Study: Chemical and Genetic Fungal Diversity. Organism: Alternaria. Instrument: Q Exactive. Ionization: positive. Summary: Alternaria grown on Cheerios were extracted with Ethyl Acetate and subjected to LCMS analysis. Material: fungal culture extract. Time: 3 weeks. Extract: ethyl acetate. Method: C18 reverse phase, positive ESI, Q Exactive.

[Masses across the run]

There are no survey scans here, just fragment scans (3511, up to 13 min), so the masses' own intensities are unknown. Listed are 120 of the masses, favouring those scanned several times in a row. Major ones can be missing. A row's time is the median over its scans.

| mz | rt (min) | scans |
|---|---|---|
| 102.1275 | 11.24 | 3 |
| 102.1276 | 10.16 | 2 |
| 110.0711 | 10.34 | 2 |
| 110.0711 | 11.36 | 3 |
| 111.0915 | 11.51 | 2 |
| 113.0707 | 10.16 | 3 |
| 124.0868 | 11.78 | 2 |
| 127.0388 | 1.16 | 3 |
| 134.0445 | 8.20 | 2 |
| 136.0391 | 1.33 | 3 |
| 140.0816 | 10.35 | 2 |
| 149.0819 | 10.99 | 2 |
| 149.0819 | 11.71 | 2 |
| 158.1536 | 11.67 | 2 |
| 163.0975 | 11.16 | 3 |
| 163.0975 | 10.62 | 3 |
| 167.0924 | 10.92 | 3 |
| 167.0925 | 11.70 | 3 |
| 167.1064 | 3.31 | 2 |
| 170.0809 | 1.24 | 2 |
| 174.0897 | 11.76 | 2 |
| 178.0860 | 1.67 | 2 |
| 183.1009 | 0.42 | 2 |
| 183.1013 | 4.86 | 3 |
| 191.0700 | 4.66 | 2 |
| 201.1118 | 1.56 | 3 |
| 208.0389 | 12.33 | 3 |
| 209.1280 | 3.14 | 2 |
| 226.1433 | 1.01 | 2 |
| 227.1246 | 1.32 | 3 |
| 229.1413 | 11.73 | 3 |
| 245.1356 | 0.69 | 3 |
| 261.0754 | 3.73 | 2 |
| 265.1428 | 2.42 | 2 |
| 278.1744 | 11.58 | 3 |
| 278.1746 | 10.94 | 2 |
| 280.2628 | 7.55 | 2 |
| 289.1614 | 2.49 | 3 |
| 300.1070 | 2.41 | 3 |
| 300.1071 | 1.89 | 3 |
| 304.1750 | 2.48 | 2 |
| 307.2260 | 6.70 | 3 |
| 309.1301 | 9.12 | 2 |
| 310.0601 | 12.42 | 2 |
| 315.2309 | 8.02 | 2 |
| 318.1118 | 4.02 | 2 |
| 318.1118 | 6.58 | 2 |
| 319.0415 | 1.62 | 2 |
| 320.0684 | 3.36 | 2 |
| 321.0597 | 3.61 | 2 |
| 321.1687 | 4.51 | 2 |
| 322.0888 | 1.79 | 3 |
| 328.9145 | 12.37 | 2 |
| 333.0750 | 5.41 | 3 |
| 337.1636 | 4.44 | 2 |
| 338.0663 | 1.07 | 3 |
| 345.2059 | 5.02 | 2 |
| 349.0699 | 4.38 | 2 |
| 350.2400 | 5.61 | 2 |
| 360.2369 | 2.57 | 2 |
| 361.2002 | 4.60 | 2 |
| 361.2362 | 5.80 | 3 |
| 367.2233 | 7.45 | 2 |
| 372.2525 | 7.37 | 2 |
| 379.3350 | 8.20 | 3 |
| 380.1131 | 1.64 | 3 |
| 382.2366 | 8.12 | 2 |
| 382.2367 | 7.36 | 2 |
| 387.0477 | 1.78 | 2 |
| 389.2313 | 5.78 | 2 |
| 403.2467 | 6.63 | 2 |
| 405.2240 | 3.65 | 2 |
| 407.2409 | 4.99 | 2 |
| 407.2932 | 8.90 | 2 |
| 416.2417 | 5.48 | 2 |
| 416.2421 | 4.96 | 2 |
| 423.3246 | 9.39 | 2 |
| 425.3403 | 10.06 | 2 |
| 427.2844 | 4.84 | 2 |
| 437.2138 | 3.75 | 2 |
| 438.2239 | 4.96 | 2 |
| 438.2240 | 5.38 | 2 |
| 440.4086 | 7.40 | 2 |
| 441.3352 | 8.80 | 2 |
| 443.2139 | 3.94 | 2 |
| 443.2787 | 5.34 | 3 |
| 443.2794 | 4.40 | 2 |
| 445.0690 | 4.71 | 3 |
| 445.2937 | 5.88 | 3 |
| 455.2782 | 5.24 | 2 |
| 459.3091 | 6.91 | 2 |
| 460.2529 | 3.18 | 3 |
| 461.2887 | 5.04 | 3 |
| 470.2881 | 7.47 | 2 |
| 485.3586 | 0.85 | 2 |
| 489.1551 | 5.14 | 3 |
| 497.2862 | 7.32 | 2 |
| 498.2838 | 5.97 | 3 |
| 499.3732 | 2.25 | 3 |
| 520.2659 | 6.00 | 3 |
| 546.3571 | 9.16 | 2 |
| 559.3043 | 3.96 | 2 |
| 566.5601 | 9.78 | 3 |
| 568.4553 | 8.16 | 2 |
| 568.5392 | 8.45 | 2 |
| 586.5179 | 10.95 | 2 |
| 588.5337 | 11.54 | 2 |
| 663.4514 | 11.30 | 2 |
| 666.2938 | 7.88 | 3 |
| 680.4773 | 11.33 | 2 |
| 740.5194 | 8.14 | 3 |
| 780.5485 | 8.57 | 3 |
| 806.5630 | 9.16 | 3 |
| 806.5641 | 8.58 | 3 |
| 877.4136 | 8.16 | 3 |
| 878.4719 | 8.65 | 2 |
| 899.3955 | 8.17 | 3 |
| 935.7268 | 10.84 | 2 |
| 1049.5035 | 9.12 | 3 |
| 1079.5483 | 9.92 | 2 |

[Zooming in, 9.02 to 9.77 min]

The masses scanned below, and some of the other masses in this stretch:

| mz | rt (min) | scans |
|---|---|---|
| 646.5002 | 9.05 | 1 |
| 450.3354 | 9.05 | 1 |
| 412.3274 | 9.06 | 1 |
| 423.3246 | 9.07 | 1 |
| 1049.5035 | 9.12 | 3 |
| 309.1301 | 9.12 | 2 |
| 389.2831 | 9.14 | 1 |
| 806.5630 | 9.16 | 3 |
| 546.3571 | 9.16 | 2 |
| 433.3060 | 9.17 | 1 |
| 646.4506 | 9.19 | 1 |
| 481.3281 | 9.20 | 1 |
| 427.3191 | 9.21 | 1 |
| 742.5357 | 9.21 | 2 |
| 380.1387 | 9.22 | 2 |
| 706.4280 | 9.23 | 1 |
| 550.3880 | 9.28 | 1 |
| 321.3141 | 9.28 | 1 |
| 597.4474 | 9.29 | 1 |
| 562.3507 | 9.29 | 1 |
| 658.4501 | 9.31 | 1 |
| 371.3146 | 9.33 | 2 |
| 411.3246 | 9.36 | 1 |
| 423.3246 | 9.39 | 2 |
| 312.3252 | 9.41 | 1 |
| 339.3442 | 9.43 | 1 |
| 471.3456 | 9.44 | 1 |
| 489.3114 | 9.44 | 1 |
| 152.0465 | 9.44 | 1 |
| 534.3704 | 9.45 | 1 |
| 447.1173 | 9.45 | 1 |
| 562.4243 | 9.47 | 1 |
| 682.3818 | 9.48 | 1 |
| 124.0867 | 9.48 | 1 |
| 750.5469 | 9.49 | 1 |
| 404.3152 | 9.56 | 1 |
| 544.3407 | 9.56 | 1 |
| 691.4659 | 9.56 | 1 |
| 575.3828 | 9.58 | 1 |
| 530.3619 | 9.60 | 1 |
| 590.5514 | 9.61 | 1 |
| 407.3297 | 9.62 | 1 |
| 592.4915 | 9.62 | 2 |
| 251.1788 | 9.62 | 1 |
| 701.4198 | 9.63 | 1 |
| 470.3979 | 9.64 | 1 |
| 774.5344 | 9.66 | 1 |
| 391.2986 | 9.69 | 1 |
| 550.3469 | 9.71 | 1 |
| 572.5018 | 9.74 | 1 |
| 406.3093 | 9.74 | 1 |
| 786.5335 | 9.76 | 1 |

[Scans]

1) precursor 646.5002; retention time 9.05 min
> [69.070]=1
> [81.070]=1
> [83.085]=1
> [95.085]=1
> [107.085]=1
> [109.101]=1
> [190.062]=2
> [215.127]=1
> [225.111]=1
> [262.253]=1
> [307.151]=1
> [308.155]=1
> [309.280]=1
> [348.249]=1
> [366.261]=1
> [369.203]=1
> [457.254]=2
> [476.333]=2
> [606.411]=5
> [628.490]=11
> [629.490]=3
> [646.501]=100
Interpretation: Ion formula probably C37H69NNaO6+.
Annotated peaks:
- m/z 646.501 precursor
- m/z 628.490 C37H67NNaO5+
- m/z 476.333 C26H47NNaO5+
- m/z 366.261 C19H37NNaO4+
- m/z 348.249 C19H35NNaO3+
- m/z 307.151 C15H24NaO5+
- m/z 262.253 C18H32N+
- m/z 225.111 C12H17O4+
- m/z 215.127 C11H19O4+
- m/z 109.101 C8H13+
- m/z 107.085 C8H11+
- m/z 95.085 C7H11+
- m/z 83.085 C6H11+
- m/z 81.070 C6H9+
- m/z 69.070 C5H9+

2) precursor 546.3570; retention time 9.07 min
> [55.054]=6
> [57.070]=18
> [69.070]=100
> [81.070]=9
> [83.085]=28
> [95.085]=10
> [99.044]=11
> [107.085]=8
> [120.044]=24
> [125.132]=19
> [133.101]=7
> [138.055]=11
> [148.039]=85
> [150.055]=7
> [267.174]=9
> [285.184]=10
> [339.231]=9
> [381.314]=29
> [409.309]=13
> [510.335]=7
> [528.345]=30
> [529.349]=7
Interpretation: Precursor ion composition C35H48NO4+; no structure assigned.
Annotated peaks:
- m/z 528.345 C35H46NO3+
- m/z 510.335 C35H44NO2+
- m/z 409.309 C28H41O2+
- m/z 381.314 C27H41O+
- m/z 339.231 C23H31O2+
- m/z 285.184 C19H25O2+
- m/z 267.174 C19H23O+
- m/z 150.055 C8H8NO2+
- m/z 148.039 C8H6NO2+
- m/z 138.055 C7H8NO2+
- m/z 133.101 C10H13+
- m/z 125.132 C9H17+
- m/z 120.044 C7H6NO+
- m/z 107.085 C8H11+
- m/z 99.044 C5H7O2+
- m/z 95.085 C7H11+
- m/z 83.085 C6H11+
- m/z 81.070 C6H9+
- m/z 69.070 C5H9+
- m/z 57.070 C4H9+
- m/z 55.054 C4H7+

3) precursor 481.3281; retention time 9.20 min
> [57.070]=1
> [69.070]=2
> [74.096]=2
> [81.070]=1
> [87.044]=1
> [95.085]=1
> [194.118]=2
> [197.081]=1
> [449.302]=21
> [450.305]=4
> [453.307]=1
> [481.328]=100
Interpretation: Mass differences fit CH4O to 449.302. Low-mass fragments fit 74.096 C4H12N+, 69.070 C5H9+.

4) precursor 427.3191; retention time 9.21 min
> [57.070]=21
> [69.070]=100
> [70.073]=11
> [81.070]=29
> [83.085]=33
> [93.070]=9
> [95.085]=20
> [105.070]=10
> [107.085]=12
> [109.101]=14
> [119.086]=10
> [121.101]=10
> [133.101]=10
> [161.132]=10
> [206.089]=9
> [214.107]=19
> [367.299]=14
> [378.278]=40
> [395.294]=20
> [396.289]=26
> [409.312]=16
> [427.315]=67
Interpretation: Mass differences fit CH4O to 395.294, C2H4O2 to 367.299. Low-mass fragments fit 161.132 C12H17+, 133.101 C10H13+, 121.101 C9H13+, 119.086 C9H11+, 109.101 C8H13+, 107.085 C8H11+, 105.070 C8H9+, 95.085 C7H11+, 93.070 C7H9+, 83.085 C6H11+, 81.070 C6H9+, 69.070 C5H9+, 57.070 C4H9+.

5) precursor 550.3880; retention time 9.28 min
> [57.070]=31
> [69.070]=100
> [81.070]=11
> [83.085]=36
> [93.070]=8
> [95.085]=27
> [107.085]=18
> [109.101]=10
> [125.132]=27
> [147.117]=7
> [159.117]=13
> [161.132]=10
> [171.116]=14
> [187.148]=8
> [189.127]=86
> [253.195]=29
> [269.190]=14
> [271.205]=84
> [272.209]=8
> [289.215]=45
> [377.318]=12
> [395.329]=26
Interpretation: Tentative formulas, best first: C35H52NO4+ 0.86. Under C35H52NO4+: fragment formulas: 395.329 C28H43O+, 289.215 C19H29O2+, 271.205 C19H27O+, 269.190 C19H25O+, 253.195 C19H25+, 189.127 C13H17O+, 187.148 C14H19+, 171.116 C13H15+, 161.132 C12H17+, 159.117 C12H15+, 147.117 C11H15+, 125.132 C9H17+, 109.101 C8H13+, 107.085 C8H11+, 95.085 C7H11+, 93.070 C7H9+, 83.085 C6H11+, 81.070 C6H9+, 69.070 C5H9+, 57.070 C4H9+.

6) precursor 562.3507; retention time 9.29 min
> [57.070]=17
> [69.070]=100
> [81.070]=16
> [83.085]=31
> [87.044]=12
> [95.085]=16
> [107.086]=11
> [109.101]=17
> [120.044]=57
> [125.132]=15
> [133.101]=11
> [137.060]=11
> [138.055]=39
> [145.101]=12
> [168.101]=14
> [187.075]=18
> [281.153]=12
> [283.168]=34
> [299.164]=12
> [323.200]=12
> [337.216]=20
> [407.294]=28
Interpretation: Tentative formulas, best first: C35H48NO5+ 0.60. Under C35H48NO5+: assigned product ions: 407.294 C28H39O2+, 337.216 C23H29O2+, 323.200 C22H27O2+, 299.164 C19H23O3+, 283.168 C19H23O2+, 281.153 C19H21O2+, 187.075 C12H11O2+, 168.101 C9H14NO2+, 145.101 C11H13+, 138.055 C7H8NO2+, 137.060 C8H9O2+, 133.101 C10H13+, 125.132 C9H17+, 120.044 C7H6NO+, 109.101 C8H13+, 107.086 C8H11+, 95.085 C7H11+, 87.044 C4H7O2+, 83.085 C6H11+, 81.070 C6H9+, 69.070 C5H9+, 57.070 C4H9+.

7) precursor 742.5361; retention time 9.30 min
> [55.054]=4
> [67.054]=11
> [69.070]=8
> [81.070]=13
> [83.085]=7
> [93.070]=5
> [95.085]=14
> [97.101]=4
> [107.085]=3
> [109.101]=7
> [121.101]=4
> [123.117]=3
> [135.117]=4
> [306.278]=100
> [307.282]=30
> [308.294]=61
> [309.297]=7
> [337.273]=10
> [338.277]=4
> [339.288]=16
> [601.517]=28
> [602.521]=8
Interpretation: Tentatively LNAPE 18:1/N-18:2, CCCCCC=CCC=CCCCCCCCC(=O)NCCOP(=O)(O)OCC(O)COC(=O)CCCCCCCC=CCCCCCCCC or a related isomer (C41H76NO8P, [M+H]+). Class: Glycerophospholipids.
Annotated peaks:
- m/z 601.517 C39H69O4+
- m/z 339.288 C21H39O3+
- m/z 337.273 C21H37O3+
- m/z 308.294 C20H38NO+
- m/z 306.278 C20H36NO+
- m/z 121.101 C9H13+
- m/z 109.101 C8H13+
- m/z 97.101 C7H13+
- m/z 95.085 C7H11+
- m/z 93.070 C7H9+
- m/z 83.085 C6H11+
- m/z 81.070 C6H9+
- m/z 69.070 C5H9+
- m/z 67.054 C5H7+

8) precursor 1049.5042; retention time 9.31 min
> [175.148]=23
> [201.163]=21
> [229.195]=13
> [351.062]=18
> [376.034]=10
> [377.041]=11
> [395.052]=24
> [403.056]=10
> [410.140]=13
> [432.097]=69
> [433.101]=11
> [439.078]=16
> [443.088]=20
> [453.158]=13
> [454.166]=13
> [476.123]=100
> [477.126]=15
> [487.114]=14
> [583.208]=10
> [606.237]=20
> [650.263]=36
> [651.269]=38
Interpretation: Not annotated.

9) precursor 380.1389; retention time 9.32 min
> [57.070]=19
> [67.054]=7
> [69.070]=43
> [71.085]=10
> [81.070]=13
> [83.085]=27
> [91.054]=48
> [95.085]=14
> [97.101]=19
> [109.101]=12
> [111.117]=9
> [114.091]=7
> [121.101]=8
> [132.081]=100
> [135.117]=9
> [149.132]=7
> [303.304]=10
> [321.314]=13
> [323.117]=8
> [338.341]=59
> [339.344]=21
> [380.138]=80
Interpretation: Likely Benzomalvin B, CN1C(=O)c2ccccc2-n2c(nc3ccccc3c2=O)C1=Cc1ccccc1 (C24H17N3O2, [M+H]+).

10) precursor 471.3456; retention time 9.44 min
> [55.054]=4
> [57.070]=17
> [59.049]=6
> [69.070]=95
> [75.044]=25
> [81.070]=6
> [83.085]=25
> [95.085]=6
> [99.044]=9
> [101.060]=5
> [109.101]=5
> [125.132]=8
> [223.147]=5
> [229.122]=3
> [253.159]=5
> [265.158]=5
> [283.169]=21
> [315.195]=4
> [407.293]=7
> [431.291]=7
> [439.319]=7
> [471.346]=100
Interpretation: The ion is C30H47O4+. Class: Steroids and steroid derivatives.
Annotated peaks:
- m/z 471.346 precursor
- m/z 439.319 C29H43O3+
- m/z 407.293 C28H39O2+
- m/z 315.195 C20H27O3+
- m/z 283.169 C19H23O2+
- m/z 253.159 C18H21O+
- m/z 223.147 C17H19+
- m/z 125.132 C9H17+
- m/z 109.101 C8H13+
- m/z 101.060 C5H9O2+
- m/z 99.044 C5H7O2+
- m/z 95.085 C7H11+
- m/z 83.085 C6H11+
- m/z 81.070 C6H9+
- m/z 75.044 C3H7O2+
- m/z 69.070 C5H9+
- m/z 59.049 C3H7O+
- m/z 57.070 C4H9+
- m/z 55.054 C4H7+

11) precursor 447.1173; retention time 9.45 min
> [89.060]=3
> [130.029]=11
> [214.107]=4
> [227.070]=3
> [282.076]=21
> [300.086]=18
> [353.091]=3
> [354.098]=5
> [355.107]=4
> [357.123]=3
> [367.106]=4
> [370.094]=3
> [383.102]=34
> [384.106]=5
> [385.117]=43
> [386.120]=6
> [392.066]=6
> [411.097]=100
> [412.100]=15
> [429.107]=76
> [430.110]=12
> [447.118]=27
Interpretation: C24H19N2O7+ fits the precursor's mass; [M+H]+ of C24H18N2O7. Structure not assigned.
Annotated peaks:
- m/z 447.118 precursor
- m/z 429.107 C24H17N2O6+
- m/z 411.097 C24H15N2O5+
- m/z 385.117 C23H17N2O4+
- m/z 383.102 C23H15N2O4+
- m/z 355.107 C22H15N2O3+
- m/z 300.086 C16H14NO5+
- m/z 282.076 C16H12NO4+

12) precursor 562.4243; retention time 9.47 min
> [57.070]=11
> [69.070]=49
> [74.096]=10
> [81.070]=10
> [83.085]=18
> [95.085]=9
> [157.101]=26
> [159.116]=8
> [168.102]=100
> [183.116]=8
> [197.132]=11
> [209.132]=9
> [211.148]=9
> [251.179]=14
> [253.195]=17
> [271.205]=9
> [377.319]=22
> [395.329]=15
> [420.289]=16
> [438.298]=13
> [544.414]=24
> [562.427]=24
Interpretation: Formula only (level 4): ion C37H56NO3+; adduct uncertain.
Annotated peaks:
- m/z 562.427 precursor
- m/z 544.414 C37H54NO2+
- m/z 438.298 C28H40NO3+
- m/z 420.289 C28H38NO2+
- m/z 395.329 C28H43O+
- m/z 377.319 C28H41+
- m/z 271.205 C19H27O+
- m/z 253.195 C19H25+
- m/z 251.179 C19H23+
- m/z 211.148 C16H19+
- m/z 209.132 C16H17+
- m/z 197.132 C15H17+
- m/z 183.116 C14H15+
- m/z 168.102 C9H14NO2+
- m/z 159.116 C12H15+
- m/z 157.101 C12H13+
- m/z 95.085 C7H11+
- m/z 83.085 C6H11+
- m/z 81.070 C6H9+
- m/z 74.096 C4H12N+
- m/z 69.070 C5H9+
- m/z 57.070 C4H9+

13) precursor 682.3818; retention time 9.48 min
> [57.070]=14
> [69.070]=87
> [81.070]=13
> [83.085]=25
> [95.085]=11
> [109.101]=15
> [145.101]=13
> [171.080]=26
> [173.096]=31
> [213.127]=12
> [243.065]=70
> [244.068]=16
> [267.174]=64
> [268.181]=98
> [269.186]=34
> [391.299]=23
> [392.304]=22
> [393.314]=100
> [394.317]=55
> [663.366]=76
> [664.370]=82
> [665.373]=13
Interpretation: Mass differences fit H2O to 664.370. Low-mass fragments fit 145.101 C11H13+, 109.101 C8H13+, 95.085 C7H11+, 83.085 C6H11+, 81.070 C6H9+, 69.070 C5H9+, 57.070 C4H9+. Tentative formulas, best first: C41H52N3O6+ 0.13.

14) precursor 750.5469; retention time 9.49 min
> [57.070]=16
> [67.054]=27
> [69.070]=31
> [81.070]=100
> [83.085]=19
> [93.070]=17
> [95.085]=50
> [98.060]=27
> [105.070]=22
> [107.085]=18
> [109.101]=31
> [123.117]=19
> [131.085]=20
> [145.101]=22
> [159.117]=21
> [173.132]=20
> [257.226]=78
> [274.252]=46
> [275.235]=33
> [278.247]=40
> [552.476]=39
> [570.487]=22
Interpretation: A weak lead: HexCer 37:5;O3, C43H75NO9, [M+H]+.
Annotated peaks:
- m/z 570.487 C37H64NO3+
- m/z 552.476 C37H62NO2+
- m/z 278.247 C18H32NO+
- m/z 274.252 C19H32N+
- m/z 257.226 C19H29+
- m/z 173.132 C13H17+
- m/z 159.117 C12H15+
- m/z 145.101 C11H13+
- m/z 131.085 C10H11+
- m/z 123.117 C9H15+
- m/z 109.101 C8H13+
- m/z 107.085 C8H11+
- m/z 105.070 C8H9+
- m/z 98.060 C5H8NO+
- m/z 95.085 C7H11+
- m/z 93.070 C7H9+
- m/z 83.085 C6H11+
- m/z 81.070 C6H9+
- m/z 69.070 C5H9+
- m/z 67.054 C5H7+
- m/z 57.070 C4H9+

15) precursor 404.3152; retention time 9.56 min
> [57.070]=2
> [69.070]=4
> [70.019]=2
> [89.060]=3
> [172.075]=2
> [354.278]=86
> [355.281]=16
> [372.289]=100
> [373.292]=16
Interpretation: Likely formula C25H41NO3 ([M+H]+, ion C25H42NO3+).
Annotated peaks:
- m/z 372.289 C24H38NO2+
- m/z 354.278 C24H36NO+

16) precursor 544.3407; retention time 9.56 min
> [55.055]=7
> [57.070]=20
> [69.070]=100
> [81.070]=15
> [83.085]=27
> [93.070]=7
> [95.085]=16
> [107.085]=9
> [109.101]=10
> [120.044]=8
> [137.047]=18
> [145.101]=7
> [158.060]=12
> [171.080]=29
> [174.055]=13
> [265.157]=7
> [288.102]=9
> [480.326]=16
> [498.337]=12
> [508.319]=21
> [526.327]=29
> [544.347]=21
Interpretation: Ion formula probably C27H50N3O6S+.
Annotated peaks:
- m/z 508.319 C27H46N3O4S+
- m/z 480.326 C26H46N3O3S+
- m/z 174.055 C10H8NO2+
- m/z 171.080 C12H11O+
- m/z 158.060 C10H8NO+
- m/z 145.101 C11H13+
- m/z 137.047 C7H7NO2+•
- m/z 120.044 C7H6NO+
- m/z 109.101 C8H13+
- m/z 107.085 C8H11+
- m/z 95.085 C7H11+
- m/z 93.070 C7H9+
- m/z 83.085 C6H11+
- m/z 81.070 C6H9+
- m/z 69.070 C5H9+
- m/z 57.070 C4H9+
- m/z 55.055 C4H7+

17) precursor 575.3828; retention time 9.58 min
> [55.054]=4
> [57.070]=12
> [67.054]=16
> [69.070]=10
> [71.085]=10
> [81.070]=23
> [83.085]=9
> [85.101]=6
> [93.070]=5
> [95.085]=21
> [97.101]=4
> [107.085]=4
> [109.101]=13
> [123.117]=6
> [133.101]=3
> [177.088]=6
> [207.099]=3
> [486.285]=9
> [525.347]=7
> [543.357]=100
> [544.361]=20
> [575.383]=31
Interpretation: Ion formula probably C36H51N2O4+.
Annotated peaks:
- m/z 575.383 precursor
- m/z 543.357 C35H47N2O3+
- m/z 525.347 C35H45N2O2+
- m/z 123.117 C9H15+
- m/z 109.101 C8H13+
- m/z 97.101 C7H13+
- m/z 95.085 C7H11+
- m/z 93.070 C7H9+
- m/z 85.101 C6H13+
- m/z 83.085 C6H11+
- m/z 81.070 C6H9+
- m/z 71.085 C5H11+
- m/z 69.070 C5H9+
- m/z 67.054 C5H7+
- m/z 57.070 C4H9+
- m/z 55.054 C4H7+

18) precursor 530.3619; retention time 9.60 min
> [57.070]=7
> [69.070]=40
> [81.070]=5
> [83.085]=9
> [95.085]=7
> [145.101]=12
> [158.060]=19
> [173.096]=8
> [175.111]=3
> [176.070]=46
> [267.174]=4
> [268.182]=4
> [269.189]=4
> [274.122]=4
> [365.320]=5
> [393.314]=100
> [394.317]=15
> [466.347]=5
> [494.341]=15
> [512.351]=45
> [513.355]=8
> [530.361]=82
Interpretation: Level 4: C35H48NO3+.
Annotated peaks:
- m/z 530.361 precursor
- m/z 512.351 C35H46NO2+
- m/z 494.341 C35H44NO+
- m/z 466.347 C34H44N+
- m/z 393.314 C28H41O+
- m/z 365.320 C27H41+
- m/z 267.174 C19H23O+
- m/z 176.070 C10H10NO2+
- m/z 173.096 C12H13O+
- m/z 158.060 C10H8NO+
- m/z 145.101 C11H13+
- m/z 95.085 C7H11+
- m/z 83.085 C6H11+
- m/z 81.070 C6H9+
- m/z 69.070 C5H9+
- m/z 57.070 C4H9+

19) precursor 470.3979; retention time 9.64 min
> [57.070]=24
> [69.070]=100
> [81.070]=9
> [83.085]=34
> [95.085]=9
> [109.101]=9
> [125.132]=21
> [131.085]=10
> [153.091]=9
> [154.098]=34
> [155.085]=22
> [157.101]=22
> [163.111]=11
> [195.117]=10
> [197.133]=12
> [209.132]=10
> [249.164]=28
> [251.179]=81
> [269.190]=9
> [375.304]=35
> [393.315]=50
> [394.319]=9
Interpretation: Ion formula probably C31H52NO2+.
Annotated peaks:
- m/z 393.315 C28H41O+
- m/z 375.304 C28H39+
- m/z 269.190 C19H25O+
- m/z 251.179 C19H23+
- m/z 249.164 C19H21+
- m/z 209.132 C16H17+
- m/z 197.133 C15H17+
- m/z 195.117 C15H15+
- m/z 163.111 C11H15O+
- m/z 157.101 C12H13+
- m/z 155.085 C12H11+
- m/z 153.091 C9H13O2+
- m/z 131.085 C10H11+
- m/z 125.132 C9H17+
- m/z 109.101 C8H13+
- m/z 95.085 C7H11+
- m/z 83.085 C6H11+
- m/z 81.070 C6H9+
- m/z 69.070 C5H9+
- m/z 57.070 C4H9+

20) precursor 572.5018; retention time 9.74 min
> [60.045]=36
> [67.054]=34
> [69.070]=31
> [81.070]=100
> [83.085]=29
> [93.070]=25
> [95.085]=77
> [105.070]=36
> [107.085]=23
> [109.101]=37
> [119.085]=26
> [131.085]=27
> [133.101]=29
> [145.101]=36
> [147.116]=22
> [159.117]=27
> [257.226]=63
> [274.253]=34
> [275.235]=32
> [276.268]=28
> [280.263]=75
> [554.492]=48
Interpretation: Ion formula probably C37H66NO3+.
Annotated peaks:
- m/z 554.492 C37H64NO2+
- m/z 280.263 C18H34NO+
- m/z 276.268 C19H34N+
- m/z 275.235 C19H31O+
- m/z 274.253 C19H32N+
- m/z 257.226 C19H29+
- m/z 159.117 C12H15+
- m/z 147.116 C11H15+
- m/z 145.101 C11H13+
- m/z 133.101 C10H13+
- m/z 131.085 C10H11+
- m/z 119.085 C9H11+
- m/z 109.101 C8H13+
- m/z 107.085 C8H11+
- m/z 105.070 C8H9+
- m/z 95.085 C7H11+
- m/z 93.070 C7H9+
- m/z 83.085 C6H11+
- m/z 81.070 C6H9+
- m/z 69.070 C5H9+
- m/z 67.054 C5H7+
- m/z 60.045 C2H6NO+

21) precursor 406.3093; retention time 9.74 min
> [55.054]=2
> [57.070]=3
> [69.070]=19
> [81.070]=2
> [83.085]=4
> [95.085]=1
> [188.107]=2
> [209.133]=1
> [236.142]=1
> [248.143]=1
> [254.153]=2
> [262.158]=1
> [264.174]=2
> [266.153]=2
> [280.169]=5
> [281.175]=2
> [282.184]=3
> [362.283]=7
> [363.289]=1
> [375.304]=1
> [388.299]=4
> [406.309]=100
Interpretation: Formula only (level 4): C28H39NO, [M+H]+.
Annotated peaks:
- m/z 406.309 precursor
- m/z 388.299 C28H38N+
- m/z 362.283 C26H36N+
- m/z 282.184 C19H24NO+
- m/z 280.169 C19H22NO+
- m/z 266.153 C18H20NO+
- m/z 264.174 C19H22N+
- m/z 262.158 C19H20N+
- m/z 254.153 C17H20NO+
- m/z 248.143 C18H18N+
- m/z 188.107 C12H14NO+
- m/z 95.085 C7H11+
- m/z 83.085 C6H11+
- m/z 81.070 C6H9+
- m/z 69.070 C5H9+
- m/z 57.070 C4H9+
- m/z 55.054 C4H7+

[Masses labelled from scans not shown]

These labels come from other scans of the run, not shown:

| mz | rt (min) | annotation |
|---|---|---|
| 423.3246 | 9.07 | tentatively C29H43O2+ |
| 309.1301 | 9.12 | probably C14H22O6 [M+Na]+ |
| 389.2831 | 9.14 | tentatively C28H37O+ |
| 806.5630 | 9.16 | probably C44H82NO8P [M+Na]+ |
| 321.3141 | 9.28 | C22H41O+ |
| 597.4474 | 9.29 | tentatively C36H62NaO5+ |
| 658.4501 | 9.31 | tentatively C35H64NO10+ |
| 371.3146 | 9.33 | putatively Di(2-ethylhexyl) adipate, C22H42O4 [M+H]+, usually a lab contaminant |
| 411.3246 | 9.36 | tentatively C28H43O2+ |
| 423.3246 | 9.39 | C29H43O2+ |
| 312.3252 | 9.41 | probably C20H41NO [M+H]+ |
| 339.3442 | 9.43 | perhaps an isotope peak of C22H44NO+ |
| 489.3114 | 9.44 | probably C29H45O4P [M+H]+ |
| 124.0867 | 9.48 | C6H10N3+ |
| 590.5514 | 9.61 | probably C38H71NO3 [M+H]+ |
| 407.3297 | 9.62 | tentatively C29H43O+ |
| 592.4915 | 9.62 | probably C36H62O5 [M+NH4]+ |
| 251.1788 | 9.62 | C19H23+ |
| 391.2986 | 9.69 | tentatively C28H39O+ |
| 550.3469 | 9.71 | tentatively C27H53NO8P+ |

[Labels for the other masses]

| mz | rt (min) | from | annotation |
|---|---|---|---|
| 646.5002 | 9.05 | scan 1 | tentatively C37H69NNaO6+ |
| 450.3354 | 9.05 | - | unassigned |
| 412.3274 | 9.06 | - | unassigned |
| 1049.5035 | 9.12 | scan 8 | unassigned |
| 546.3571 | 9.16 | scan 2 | C35H48NO4+ |
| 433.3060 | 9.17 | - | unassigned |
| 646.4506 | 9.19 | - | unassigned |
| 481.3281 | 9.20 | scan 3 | unassigned |
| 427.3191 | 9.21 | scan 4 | unassigned |
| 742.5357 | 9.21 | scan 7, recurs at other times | tentatively LNAPE 18:1/N-18:2 or an isomer, C41H76NO8P [M+H]+ (perhaps background, or a peak's tail) |
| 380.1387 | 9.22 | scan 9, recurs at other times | likely Benzomalvin B, C24H17N3O2 [M+H]+ (perhaps background, or a peak's tail) |
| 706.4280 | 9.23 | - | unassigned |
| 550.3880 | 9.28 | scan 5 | unassigned |
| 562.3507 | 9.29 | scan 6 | unassigned |
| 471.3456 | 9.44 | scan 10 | C30H47O4+ |
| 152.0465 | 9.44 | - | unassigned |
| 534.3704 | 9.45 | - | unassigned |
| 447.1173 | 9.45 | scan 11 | probably C24H18N2O7 [M+H]+ |
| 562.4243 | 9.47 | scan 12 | C37H56NO3+ |
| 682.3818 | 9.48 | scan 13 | unassigned |
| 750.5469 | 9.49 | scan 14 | tentatively HexCer 37:5;O3, C43H75NO9 [M+H]+ |
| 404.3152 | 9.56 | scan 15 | probably C25H41NO3 [M+H]+ |
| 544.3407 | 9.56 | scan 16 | tentatively C27H50N3O6S+ |
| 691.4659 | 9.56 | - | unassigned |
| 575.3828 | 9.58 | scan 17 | tentatively C36H51N2O4+ |
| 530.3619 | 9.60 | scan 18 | C35H48NO3+ |
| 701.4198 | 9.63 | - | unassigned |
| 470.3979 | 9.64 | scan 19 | tentatively C31H52NO2+ |
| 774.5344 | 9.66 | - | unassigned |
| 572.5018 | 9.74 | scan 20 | tentatively C37H66NO3+ |
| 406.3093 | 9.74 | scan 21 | probably C28H39NO [M+H]+ |
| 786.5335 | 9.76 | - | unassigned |